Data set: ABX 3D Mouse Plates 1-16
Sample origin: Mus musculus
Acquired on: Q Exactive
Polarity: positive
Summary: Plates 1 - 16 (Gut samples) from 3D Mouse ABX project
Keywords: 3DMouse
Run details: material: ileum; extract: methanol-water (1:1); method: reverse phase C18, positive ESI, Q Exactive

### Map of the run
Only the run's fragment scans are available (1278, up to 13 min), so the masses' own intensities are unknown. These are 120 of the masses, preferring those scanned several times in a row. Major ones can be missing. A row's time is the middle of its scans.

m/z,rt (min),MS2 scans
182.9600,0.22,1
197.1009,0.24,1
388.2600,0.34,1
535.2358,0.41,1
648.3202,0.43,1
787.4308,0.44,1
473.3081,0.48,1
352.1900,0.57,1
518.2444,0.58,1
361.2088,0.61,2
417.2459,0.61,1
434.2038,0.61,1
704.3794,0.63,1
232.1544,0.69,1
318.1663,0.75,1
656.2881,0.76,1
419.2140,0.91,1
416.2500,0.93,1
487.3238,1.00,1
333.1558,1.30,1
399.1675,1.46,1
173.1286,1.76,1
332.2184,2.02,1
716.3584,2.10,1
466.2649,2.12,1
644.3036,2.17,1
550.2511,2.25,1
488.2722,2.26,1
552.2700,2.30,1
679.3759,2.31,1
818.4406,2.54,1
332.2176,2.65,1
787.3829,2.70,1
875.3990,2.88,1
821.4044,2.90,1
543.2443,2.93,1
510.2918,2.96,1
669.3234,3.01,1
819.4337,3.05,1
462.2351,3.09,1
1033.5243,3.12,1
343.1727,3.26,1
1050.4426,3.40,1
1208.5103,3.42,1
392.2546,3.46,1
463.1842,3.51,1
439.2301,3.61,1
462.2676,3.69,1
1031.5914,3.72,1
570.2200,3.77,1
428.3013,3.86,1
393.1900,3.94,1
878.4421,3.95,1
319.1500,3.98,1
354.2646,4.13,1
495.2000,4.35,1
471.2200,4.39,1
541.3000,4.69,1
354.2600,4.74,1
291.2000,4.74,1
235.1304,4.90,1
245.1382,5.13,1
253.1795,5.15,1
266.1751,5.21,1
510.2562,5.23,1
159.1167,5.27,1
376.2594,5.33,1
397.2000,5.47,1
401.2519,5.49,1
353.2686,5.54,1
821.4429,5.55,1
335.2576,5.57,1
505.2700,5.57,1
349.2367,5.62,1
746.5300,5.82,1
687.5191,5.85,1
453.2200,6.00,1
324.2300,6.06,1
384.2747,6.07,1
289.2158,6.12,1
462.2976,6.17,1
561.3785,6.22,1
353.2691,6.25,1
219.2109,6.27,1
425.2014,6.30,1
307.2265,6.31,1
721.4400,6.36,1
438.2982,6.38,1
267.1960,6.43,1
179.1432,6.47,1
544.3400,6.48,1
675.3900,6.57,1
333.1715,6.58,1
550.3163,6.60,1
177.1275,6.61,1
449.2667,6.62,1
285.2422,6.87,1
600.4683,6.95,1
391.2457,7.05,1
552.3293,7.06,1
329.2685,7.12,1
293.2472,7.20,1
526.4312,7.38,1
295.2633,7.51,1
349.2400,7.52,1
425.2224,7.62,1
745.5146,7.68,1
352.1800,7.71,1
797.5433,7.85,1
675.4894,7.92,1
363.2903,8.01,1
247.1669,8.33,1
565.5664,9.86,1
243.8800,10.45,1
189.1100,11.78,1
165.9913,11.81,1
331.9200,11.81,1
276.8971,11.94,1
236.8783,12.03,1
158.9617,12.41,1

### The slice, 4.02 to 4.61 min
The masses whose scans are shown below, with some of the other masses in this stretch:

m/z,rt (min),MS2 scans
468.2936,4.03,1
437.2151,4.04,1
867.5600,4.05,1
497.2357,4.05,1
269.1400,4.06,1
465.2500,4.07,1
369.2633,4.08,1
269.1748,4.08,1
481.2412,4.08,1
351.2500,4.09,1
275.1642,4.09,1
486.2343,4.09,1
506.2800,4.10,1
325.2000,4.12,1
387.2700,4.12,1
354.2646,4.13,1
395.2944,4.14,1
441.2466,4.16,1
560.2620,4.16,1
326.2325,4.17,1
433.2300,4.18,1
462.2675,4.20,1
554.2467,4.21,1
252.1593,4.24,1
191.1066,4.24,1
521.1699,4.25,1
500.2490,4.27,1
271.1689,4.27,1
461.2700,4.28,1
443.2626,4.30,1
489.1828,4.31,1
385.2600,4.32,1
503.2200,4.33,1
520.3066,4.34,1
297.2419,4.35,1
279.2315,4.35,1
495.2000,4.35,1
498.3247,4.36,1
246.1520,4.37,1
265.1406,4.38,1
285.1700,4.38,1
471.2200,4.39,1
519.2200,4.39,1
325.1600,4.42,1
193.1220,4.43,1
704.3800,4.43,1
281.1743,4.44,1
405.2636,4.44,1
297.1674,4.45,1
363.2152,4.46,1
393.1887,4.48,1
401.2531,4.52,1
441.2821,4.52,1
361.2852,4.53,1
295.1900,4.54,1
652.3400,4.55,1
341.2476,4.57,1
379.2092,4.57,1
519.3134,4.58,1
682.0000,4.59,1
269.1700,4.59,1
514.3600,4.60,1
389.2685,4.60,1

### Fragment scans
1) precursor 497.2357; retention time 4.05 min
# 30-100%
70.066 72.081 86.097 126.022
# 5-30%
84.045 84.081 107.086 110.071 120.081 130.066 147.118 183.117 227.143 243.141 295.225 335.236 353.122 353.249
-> Fragments with one fitting formula: 130.066 C9H8N+, 120.081 C8H10N+, 110.071 C5H8N3+, 86.097 C5H12N+, 84.081 C5H10N+, 84.045 C4H6NO+, 72.081 C4H10N+, 70.066 C4H8N+.

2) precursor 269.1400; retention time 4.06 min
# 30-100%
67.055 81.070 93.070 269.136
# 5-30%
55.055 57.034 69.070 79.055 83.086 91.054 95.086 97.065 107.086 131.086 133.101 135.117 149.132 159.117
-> Fragments with one fitting formula: 159.117 C12H15+, 135.117 C10H15+, 133.101 C10H13+, 131.086 C10H11+, 107.086 C8H11+, 97.065 C6H9O+, 95.086 C7H11+, 93.070 C7H9+, 91.054 C7H7+, 83.086 C6H11+, 81.070 C6H9+, 79.055 C6H7+, 69.070 C5H9+, 67.055 C5H7+, 57.034 C3H5O+, 55.055 C4H7+.

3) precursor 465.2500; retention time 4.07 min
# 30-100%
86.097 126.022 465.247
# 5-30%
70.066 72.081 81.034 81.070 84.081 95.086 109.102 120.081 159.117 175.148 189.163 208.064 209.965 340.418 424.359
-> Fragments with one fitting formula: 159.117 C12H15+, 120.081 C8H10N+, 109.102 C8H13+, 95.086 C7H11+, 86.097 C5H12N+, 84.081 C5H10N+, 81.070 C6H9+, 81.034 C5H5O+, 72.081 C4H10N+, 70.066 C4H8N+. Candidate ion formulas, none certain: C26H33N4O4+, score 0.24.

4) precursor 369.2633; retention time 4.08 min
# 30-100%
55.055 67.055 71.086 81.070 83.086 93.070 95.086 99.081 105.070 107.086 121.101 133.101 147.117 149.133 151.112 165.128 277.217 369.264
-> Ion formula probably C21H37O5+.
Peak formulas, by exact mass:
- m/z 369.264 C21H37O5+ precursor
- m/z 277.217 C18H29O2+ (C3H8O3 lost)
- m/z 165.128 C11H17O+
- m/z 151.112 C10H15O+
- m/z 149.133 C11H17+
- m/z 147.117 C11H15+
- m/z 133.101 C10H13+
- m/z 121.101 C9H13+
- m/z 107.086 C8H11+
- m/z 105.070 C8H9+
- m/z 99.081 C6H11O+
- m/z 95.086 C7H11+
- m/z 93.070 C7H9+
- m/z 83.086 C6H11+
- m/z 81.070 C6H9+
- m/z 71.086 C5H11+
- m/z 67.055 C5H7+
- m/z 55.055 C4H7+

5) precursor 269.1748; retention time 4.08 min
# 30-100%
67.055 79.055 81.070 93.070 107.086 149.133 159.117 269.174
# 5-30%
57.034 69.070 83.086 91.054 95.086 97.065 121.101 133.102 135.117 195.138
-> The ion is C15H25O4+.
Peak formulas, by exact mass:
- m/z 269.174 C15H25O4+ precursor
- m/z 195.138 C12H19O2+ (C3H6O2 lost)
- m/z 159.117 C12H15+
- m/z 149.133 C11H17+
- m/z 135.117 C10H15+
- m/z 133.102 C10H13+
- m/z 121.101 C9H13+
- m/z 107.086 C8H11+
- m/z 97.065 C6H9O+
- m/z 95.086 C7H11+
- m/z 93.070 C7H9+
- m/z 91.054 C7H7+
- m/z 83.086 C6H11+
- m/z 81.070 C6H9+
- m/z 79.055 C6H7+
- m/z 69.070 C5H9+
- m/z 67.055 C5H7+
- m/z 57.034 C3H5O+

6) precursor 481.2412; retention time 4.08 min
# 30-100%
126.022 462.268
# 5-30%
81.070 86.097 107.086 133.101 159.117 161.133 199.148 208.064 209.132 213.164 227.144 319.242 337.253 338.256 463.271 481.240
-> Fragments with one fitting formula: 161.133 C12H17+, 159.117 C12H15+, 133.101 C10H13+, 107.086 C8H11+, 86.097 C5H12N+, 81.070 C6H9+.

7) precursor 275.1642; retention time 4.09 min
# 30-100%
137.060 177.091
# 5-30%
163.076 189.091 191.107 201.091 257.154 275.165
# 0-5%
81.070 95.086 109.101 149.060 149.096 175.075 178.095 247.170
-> The ion is C17H23O3+.
Peak formulas, by exact mass:
- m/z 275.165 C17H23O3+ precursor
- m/z 257.154 C17H21O2+ (H2O lost)
- m/z 247.170 C16H23O2+ (CO lost)
- m/z 201.091 C13H13O2+ (C4H10O lost)
- m/z 191.107 C12H15O2+ (C5H8O lost)
- m/z 189.091 C12H13O2+ (C5H10O lost)
- m/z 177.091 C11H13O2+ (C6H10O lost)
- m/z 163.076 C10H11O2+
- m/z 137.060 C8H9O2+
- m/z 81.070 C6H9+

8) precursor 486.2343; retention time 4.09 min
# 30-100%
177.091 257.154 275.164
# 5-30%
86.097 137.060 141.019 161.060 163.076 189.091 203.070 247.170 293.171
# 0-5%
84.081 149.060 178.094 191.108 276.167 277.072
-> C23H36NO10+; most likely C23H32O10 as [M+NH4]+. No structure assigned.
Peak formulas, by exact mass:
- m/z 275.164 C17H23O3+
- m/z 257.154 C17H21O2+
- m/z 247.170 C16H23O2+
- m/z 203.070 C12H11O3+
- m/z 189.091 C12H13O2+
- m/z 177.091 C11H13O2+
- m/z 163.076 C10H11O2+
- m/z 161.060 C10H9O2+
- m/z 149.060 C9H9O2+
- m/z 141.019 C6H5O4+
- m/z 137.060 C8H9O2+

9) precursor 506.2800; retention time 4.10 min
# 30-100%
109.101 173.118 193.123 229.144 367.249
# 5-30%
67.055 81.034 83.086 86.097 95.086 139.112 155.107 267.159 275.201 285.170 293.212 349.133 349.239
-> Fragments with one fitting formula: 173.118 C9H17O3+, 155.107 C9H15O2+, 139.112 C9H15O+, 109.101 C8H13+, 95.086 C7H11+, 86.097 C5H12N+, 83.086 C6H11+, 81.034 C5H5O+, 67.055 C5H7+. Candidate ion formulas, none certain: C24H46NO6P2+, score 0.25.

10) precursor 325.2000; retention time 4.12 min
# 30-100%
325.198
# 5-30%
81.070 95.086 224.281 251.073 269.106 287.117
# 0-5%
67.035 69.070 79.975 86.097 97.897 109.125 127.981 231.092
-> Fragments with one fitting formula: 95.086 C7H11+, 86.097 C5H12N+, 81.070 C6H9+, 69.070 C5H9+.

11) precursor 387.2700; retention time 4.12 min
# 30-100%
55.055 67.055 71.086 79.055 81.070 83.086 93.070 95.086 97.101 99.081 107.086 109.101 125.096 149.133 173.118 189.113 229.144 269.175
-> Fragments with one fitting formula: 173.118 C9H17O3+, 149.133 C11H17+, 125.096 C8H13O+, 109.101 C8H13+, 107.086 C8H11+, 99.081 C6H11O+, 97.101 C7H13+, 95.086 C7H11+, 93.070 C7H9+, 83.086 C6H11+, 81.070 C6H9+, 79.055 C6H7+, 71.086 C5H11+, 67.055 C5H7+, 55.055 C4H7+.

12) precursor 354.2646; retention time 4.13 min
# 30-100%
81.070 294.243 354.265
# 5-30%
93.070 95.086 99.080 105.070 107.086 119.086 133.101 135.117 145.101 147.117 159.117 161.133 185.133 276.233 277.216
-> The ion is C20H36NO4+.
Peak formulas, by exact mass:
- m/z 354.265 C20H36NO4+ precursor
- m/z 294.243 C18H32NO2+ (C2H4O2 lost)
- m/z 277.216 C18H29O2+ (C2H7NO2 lost)
- m/z 276.233 C18H30NO+ (C2H6O3 lost)
- m/z 185.133 C14H17+
- m/z 161.133 C12H17+
- m/z 159.117 C12H15+
- m/z 147.117 C11H15+
- m/z 145.101 C11H13+
- m/z 135.117 C10H15+
- m/z 133.101 C10H13+
- m/z 119.086 C9H11+
- m/z 107.086 C8H11+
- m/z 105.070 C8H9+
- m/z 99.080 C6H11O+
- m/z 95.086 C7H11+
- m/z 93.070 C7H9+
- m/z 81.070 C6H9+

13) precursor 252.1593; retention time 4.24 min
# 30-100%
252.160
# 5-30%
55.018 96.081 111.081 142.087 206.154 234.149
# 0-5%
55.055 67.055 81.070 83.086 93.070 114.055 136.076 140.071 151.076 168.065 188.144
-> C14H22NO3+; most likely C14H21NO3 as [M+H]+. No structure assigned.
Peak formulas, by exact mass:
- m/z 252.160 C14H22NO3+ precursor
- m/z 234.149 C14H20NO2+ (H2O lost)
- m/z 206.154 C13H20NO+ (CH2O2 lost)
- m/z 188.144 C13H18N+ (CH2O2 + H2O lost)
- m/z 151.076 C9H11O2+
- m/z 142.087 C7H12NO2+
- m/z 140.071 C7H10NO2+
- m/z 136.076 C8H10NO+
- m/z 111.081 C7H11O+
- m/z 96.081 C6H10N+
- m/z 83.086 C6H11+
- m/z 67.055 C5H7+
- m/z 55.055 C4H7+
- m/z 55.018 C3H3O+

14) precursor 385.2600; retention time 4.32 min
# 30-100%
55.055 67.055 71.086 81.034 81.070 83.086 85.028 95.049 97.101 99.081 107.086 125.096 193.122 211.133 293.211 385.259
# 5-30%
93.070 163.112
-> The ion is C21H37O6+.
Peak formulas, by exact mass:
- m/z 385.259 C21H37O6+ precursor
- m/z 293.211 C18H29O3+ (C3H8O3 lost)
- m/z 211.133 C12H19O3+
- m/z 193.122 C12H17O2+
- m/z 163.112 C11H15O+
- m/z 125.096 C8H13O+
- m/z 107.086 C8H11+
- m/z 99.081 C6H11O+
- m/z 97.101 C7H13+
- m/z 95.049 C6H7O+
- m/z 93.070 C7H9+
- m/z 85.028 C4H5O2+
- m/z 83.086 C6H11+
- m/z 81.070 C6H9+
- m/z 81.034 C5H5O+
- m/z 71.086 C5H11+
- m/z 67.055 C5H7+
- m/z 55.055 C4H7+

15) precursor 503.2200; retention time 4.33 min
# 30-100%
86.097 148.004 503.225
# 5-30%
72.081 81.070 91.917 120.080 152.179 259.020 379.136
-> Fragments with one fitting formula: 86.097 C5H12N+, 81.070 C6H9+, 72.081 C4H10N+.

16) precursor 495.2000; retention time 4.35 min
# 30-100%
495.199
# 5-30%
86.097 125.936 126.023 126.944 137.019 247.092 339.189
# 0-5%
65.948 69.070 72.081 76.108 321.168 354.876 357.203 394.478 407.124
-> Fragments with one fitting formula: 86.097 C5H12N+, 72.081 C4H10N+, 69.070 C5H9+.

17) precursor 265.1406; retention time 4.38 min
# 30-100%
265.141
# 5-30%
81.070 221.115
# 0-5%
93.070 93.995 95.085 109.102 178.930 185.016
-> Ion formula probably C13H22NaO4+.
Peak formulas, by exact mass:
- m/z 265.141 C13H22NaO4+ precursor
- m/z 221.115 C11H18NaO3+ (C2H4O lost)
- m/z 109.102 C8H13+
- m/z 95.085 C7H11+
- m/z 93.070 C7H9+
- m/z 81.070 C6H9+

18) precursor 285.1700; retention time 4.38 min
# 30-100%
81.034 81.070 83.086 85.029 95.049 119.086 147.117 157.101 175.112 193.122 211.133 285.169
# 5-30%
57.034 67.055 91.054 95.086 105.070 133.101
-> C15H25O5+; most likely C15H24O5 as [M+H]+. No structure assigned.
Chance of each structure for C15H24O5 [M+H]+:
- 0.11 O=C(CCCCCCCc1ccco1)OCC(O)CO (in silico)
- 0.10 CCC=CCC1C(=O)CCC1CC(=O)OCC(O)CO
- 0.79 none of these
Peak formulas, by exact mass:
- m/z 285.169 C15H25O5+ precursor
- m/z 211.133 C12H19O3+ (C3H6O2 lost)
- m/z 193.122 C12H17O2+ (C3H8O3 lost)
- m/z 175.112 C12H15O+
- m/z 157.101 C12H13+
- m/z 147.117 C11H15+
- m/z 133.101 C10H13+
- m/z 119.086 C9H11+
- m/z 105.070 C8H9+
- m/z 95.086 C7H11+
- m/z 95.049 C6H7O+
- m/z 91.054 C7H7+
- m/z 85.029 C4H5O2+
- m/z 83.086 C6H11+
- m/z 81.070 C6H9+
- m/z 81.034 C5H5O+
- m/z 67.055 C5H7+
- m/z 57.034 C3H5O+

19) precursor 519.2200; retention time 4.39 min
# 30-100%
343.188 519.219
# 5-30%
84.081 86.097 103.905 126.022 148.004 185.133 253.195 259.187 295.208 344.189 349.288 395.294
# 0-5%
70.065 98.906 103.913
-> Mass differences fit C6H8O6 to 343.188. Fragments with one fitting formula: 86.097 C5H12N+, 84.081 C5H10N+.

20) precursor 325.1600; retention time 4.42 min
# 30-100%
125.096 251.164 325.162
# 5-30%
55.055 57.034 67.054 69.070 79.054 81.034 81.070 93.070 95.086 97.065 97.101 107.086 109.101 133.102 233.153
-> Fragments with one fitting formula: 133.102 C10H13+, 125.096 C8H13O+, 109.101 C8H13+, 107.086 C8H11+, 97.101 C7H13+, 97.065 C6H9O+, 95.086 C7H11+, 93.070 C7H9+, 81.070 C6H9+, 81.034 C5H5O+, 79.054 C6H7+, 69.070 C5H9+, 67.054 C5H7+, 57.034 C3H5O+, 55.055 C4H7+.

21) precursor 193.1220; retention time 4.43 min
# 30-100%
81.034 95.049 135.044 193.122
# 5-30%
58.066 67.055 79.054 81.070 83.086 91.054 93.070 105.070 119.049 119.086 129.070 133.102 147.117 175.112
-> The ion is C12H17O2+. Possibly formed in the source.
Peak formulas, by exact mass:
- m/z 193.122 C12H17O2+ precursor
- m/z 175.112 C12H15O+ (H2O lost)
- m/z 147.117 C11H15+ (CH2O2 lost)
- m/z 135.044 C8H7O2+ (C4H10 lost)
- m/z 133.102 C10H13+ (C2H4O2 lost)
- m/z 129.070 C10H9+
- m/z 119.086 C9H11+ (C3H6O2 lost)
- m/z 119.049 C8H7O+ (C4H10O lost)
- m/z 105.070 C8H9+ (C4H8O2 lost)
- m/z 95.049 C6H7O+ (C6H10O lost)
- m/z 93.070 C7H9+
- m/z 91.054 C7H7+
- m/z 83.086 C6H11+
- m/z 81.070 C6H9+
- m/z 81.034 C5H5O+
- m/z 79.054 C6H7+
- m/z 67.055 C5H7+

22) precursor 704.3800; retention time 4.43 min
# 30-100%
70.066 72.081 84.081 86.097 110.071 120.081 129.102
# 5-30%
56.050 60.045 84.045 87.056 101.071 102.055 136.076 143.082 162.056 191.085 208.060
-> Fragments with one fitting formula: 143.082 C6H11N2O2+, 136.076 C8H10NO+, 129.102 C6H13N2O+, 120.081 C8H10N+, 110.071 C5H8N3+, 102.055 C4H8NO2+, 101.071 C4H9N2O+, 87.056 C3H7N2O+, 86.097 C5H12N+, 84.081 C5H10N+, 84.045 C4H6NO+, 72.081 C4H10N+, 70.066 C4H8N+, 60.045 C2H6NO+, 56.050 C3H6N+.

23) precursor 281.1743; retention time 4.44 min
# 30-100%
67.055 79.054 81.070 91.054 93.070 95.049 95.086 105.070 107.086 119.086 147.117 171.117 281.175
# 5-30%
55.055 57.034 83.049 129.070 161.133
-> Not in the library, but it fragments like 1,5,9-trihydroxy-5,7,7-trimethyl-4,5a,6,8,8a,9-hexahydro-1H-azuleno[5,6-c]furan-3-one (CC1(C)CC2C(O)C3=C(CC(C)(O)C2C1)C(=O)OC3O) offset by -1.9793 = +CH2 -O. That gives C16H24O4 ([M+H]+). The formula is firmer than the structure.
Peak formulas, by exact mass:
- m/z 281.175 C16H25O4+ precursor
- m/z 161.133 C12H17+
- m/z 147.117 C11H15+
- m/z 129.070 C10H9+
- m/z 119.086 C9H11+
- m/z 107.086 C8H11+
- m/z 105.070 C8H9+
- m/z 95.086 C7H11+
- m/z 95.049 C6H7O+
- m/z 93.070 C7H9+
- m/z 91.054 C7H7+
- m/z 83.049 C5H7O+
- m/z 81.070 C6H9+
- m/z 79.054 C6H7+
- m/z 67.055 C5H7+
- m/z 57.034 C3H5O+
- m/z 55.055 C4H7+

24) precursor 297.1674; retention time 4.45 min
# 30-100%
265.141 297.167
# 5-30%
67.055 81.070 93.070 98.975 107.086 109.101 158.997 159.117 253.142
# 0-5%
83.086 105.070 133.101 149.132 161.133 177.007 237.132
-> Ion formula probably C14H26NaO5+.
Peak formulas, by exact mass:
- m/z 297.167 C14H26NaO5+ precursor
- m/z 265.141 C13H22NaO4+ (CH4O lost)
- m/z 253.142 C12H22NaO4+ (C2H4O lost)
- m/z 161.133 C12H17+
- m/z 159.117 C12H15+
- m/z 149.132 C11H17+
- m/z 133.101 C10H13+
- m/z 109.101 C8H13+
- m/z 107.086 C8H11+
- m/z 105.070 C8H9+
- m/z 93.070 C7H9+
- m/z 83.086 C6H11+
- m/z 81.070 C6H9+
- m/z 67.055 C5H7+

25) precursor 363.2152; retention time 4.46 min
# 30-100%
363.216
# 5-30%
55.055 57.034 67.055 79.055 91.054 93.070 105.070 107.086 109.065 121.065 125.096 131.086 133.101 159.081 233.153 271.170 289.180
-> Ion formula probably C21H31O5+.
Peak formulas, by exact mass:
- m/z 363.216 C21H31O5+ precursor
- m/z 289.180 C18H25O3+ (C3H6O2 lost)
- m/z 271.170 C18H23O2+ (C3H8O3 lost)
- m/z 233.153 C15H21O2+
- m/z 159.081 C11H11O+
- m/z 133.101 C10H13+
- m/z 131.086 C10H11+
- m/z 125.096 C8H13O+
- m/z 121.065 C8H9O+
- m/z 109.065 C7H9O+
- m/z 107.086 C8H11+
- m/z 105.070 C8H9+
- m/z 93.070 C7H9+
- m/z 91.054 C7H7+
- m/z 79.055 C6H7+
- m/z 67.055 C5H7+
- m/z 57.034 C3H5O+
- m/z 55.055 C4H7+

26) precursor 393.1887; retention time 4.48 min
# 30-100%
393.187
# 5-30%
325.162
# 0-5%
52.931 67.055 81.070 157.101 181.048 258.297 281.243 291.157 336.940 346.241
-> Ion formula probably C19H30NaO7+.
Chance of each structure for C19H30O7 [M+Na]+:
- 0.11 CC(=O)OCC1OC(C(C)C=CC(C)C)CC(OC(C)=O)C1OC(C)=O
- 0.89 none of these
Peak formulas, by exact mass:
- m/z 393.187 C19H30NaO7+ precursor
- m/z 325.162 C15H26NaO6+ (C4H4O lost)
- m/z 291.157 C15H24NaO4+
- m/z 181.048 C7H10NaO4+
- m/z 157.101 C12H13+
- m/z 81.070 C6H9+
- m/z 67.055 C5H7+

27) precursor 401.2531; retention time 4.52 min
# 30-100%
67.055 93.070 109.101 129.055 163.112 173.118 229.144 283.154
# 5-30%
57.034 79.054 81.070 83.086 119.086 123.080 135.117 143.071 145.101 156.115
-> Ion formula probably C21H37O7+. This ion alone may not settle the call.
Peak formulas, by exact mass:
- m/z 283.154 C15H23O5+
- m/z 229.144 C12H21O4+
- m/z 173.118 C9H17O3+
- m/z 163.112 C11H15O+
- m/z 145.101 C11H13+
- m/z 143.071 C7H11O3+
- m/z 135.117 C10H15+
- m/z 129.055 C6H9O3+
- m/z 123.080 C8H11O+
- m/z 119.086 C9H11+
- m/z 109.101 C8H13+
- m/z 93.070 C7H9+
- m/z 83.086 C6H11+
- m/z 81.070 C6H9+
- m/z 79.054 C6H7+
- m/z 67.055 C5H7+
- m/z 57.034 C3H5O+

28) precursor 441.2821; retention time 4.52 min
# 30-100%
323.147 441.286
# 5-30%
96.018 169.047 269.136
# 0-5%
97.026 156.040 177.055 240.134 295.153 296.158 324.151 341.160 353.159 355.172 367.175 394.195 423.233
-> Candidate ion formulas, none certain: C22H42NaO7+, score 0.12.

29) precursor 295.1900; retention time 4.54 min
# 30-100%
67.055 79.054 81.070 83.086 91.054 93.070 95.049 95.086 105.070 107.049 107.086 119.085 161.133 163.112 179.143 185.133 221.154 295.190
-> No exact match. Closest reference: Deoxyartemisinin, CC1CCC2C(C)C(=O)OC3OC4(C)CCC1C32O4 ([M+H]+ 267.1591), shifted by +28.0313 (+C2H4). Ion C17H27O4+, neutral C17H26O4. The formula is firmer than the structure.
Peak formulas, by exact mass:
- m/z 295.190 C17H27O4+ precursor
- m/z 185.133 C14H17+
- m/z 179.143 C12H19O+
- m/z 163.112 C11H15O+
- m/z 161.133 C12H17+
- m/z 119.085 C9H11+
- m/z 107.086 C8H11+
- m/z 107.049 C7H7O+
- m/z 105.070 C8H9+
- m/z 95.086 C7H11+
- m/z 95.049 C6H7O+
- m/z 93.070 C7H9+
- m/z 91.054 C7H7+
- m/z 83.086 C6H11+
- m/z 81.070 C6H9+
- m/z 79.054 C6H7+
- m/z 67.055 C5H7+

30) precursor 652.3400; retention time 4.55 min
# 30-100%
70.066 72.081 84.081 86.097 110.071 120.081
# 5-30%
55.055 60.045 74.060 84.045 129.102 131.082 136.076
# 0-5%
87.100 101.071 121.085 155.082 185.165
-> Fragments with one fitting formula: 136.076 C8H10NO+, 131.082 C5H11N2O2+, 129.102 C6H13N2O+, 120.081 C8H10N+, 110.071 C5H8N3+, 86.097 C5H12N+, 84.081 C5H10N+, 84.045 C4H6NO+, 74.060 C3H8NO+, 72.081 C4H10N+, 70.066 C4H8N+, 60.045 C2H6NO+, 55.055 C4H7+. Candidate ion formulas, none certain: C27H50N5O13+, score 0.09.

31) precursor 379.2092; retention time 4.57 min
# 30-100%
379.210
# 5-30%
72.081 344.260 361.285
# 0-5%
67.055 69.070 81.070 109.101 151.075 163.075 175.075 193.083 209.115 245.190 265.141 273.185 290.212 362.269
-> Ion formula probably C19H32NaO6+. This ion alone may not settle the call.

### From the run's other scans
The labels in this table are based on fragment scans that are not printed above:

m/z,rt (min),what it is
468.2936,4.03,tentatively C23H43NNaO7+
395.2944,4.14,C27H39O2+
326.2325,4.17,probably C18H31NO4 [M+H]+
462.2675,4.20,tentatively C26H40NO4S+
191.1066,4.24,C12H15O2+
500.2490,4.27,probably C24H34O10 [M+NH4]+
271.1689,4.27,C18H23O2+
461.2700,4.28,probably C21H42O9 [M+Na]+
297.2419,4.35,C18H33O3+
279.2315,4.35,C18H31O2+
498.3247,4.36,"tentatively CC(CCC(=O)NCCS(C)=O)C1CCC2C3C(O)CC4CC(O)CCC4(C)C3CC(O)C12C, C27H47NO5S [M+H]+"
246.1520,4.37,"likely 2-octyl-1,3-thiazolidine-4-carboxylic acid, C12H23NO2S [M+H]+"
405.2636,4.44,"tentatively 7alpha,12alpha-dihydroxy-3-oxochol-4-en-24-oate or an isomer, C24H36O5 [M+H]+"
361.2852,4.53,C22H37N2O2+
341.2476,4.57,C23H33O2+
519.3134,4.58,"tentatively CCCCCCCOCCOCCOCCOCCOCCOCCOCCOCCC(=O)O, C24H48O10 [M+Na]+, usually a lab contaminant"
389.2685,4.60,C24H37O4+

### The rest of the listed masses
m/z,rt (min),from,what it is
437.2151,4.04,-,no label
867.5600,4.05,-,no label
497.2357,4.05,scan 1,no label
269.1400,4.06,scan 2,no label
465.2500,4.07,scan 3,no label
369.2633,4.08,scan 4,tentatively C21H37O5+
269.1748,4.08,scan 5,C15H25O4+
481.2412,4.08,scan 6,no label
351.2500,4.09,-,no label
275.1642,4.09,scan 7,C17H23O3+
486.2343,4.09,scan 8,probably C23H32O10 [M+NH4]+
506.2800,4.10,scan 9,no label
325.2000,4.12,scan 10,no label
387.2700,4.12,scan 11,no label
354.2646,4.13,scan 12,C20H36NO4+
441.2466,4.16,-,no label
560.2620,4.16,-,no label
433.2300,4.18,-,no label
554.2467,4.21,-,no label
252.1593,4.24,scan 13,probably C14H21NO3 [M+H]+
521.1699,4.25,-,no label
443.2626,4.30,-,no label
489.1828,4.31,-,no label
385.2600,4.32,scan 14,C21H37O6+
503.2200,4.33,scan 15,no label
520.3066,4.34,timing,probably [M+Na]+ of the molecule that gives 498.3247 (C27H47NO5S)
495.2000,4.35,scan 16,no label
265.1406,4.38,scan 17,tentatively C13H22NaO4+
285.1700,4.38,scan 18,probably C15H24O5 [M+H]+
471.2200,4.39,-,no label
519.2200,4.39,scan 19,no label
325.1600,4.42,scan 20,no label
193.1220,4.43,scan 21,C12H17O2+
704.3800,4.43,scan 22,no label
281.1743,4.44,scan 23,probably C16H24O4 [M+H]+
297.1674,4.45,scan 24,tentatively C14H26NaO5+
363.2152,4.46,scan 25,tentatively C21H31O5+
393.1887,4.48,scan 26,tentatively C19H30NaO7+
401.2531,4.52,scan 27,tentatively C21H37O7+
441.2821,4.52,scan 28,no label
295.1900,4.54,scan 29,probably C17H26O4 [M+H]+
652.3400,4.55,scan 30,no label
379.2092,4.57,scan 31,tentatively C19H32NaO6+
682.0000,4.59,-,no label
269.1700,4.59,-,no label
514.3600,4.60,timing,"probably [M+NH4]+ of the molecule that gives 519.3134 (tentatively CCCCCCCOCCOCCOCCOCCOCCOCCOCCOCCC(=O)O), usually a lab contaminant"

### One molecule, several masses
- At 4.36 min, 2 masses probably come from one molecule, tentatively CC(CCC(=O)NCCS(C)=O)C1CCC2C3C(O)CC4CC(O)CCC4(C)C3CC(O)C12C (C27H47NO5S): 498.3247 [M+H]+ and 520.3066 [M+Na]+.
- At 4.58 min, 2 masses probably come from one molecule, tentatively CCCCCCCOCCOCCOCCOCCOCCOCCOCCOCCC(=O)O (C24H48O10), usually a lab contaminant: 519.3134 [M+Na]+ and 514.3600 [M+NH4]+.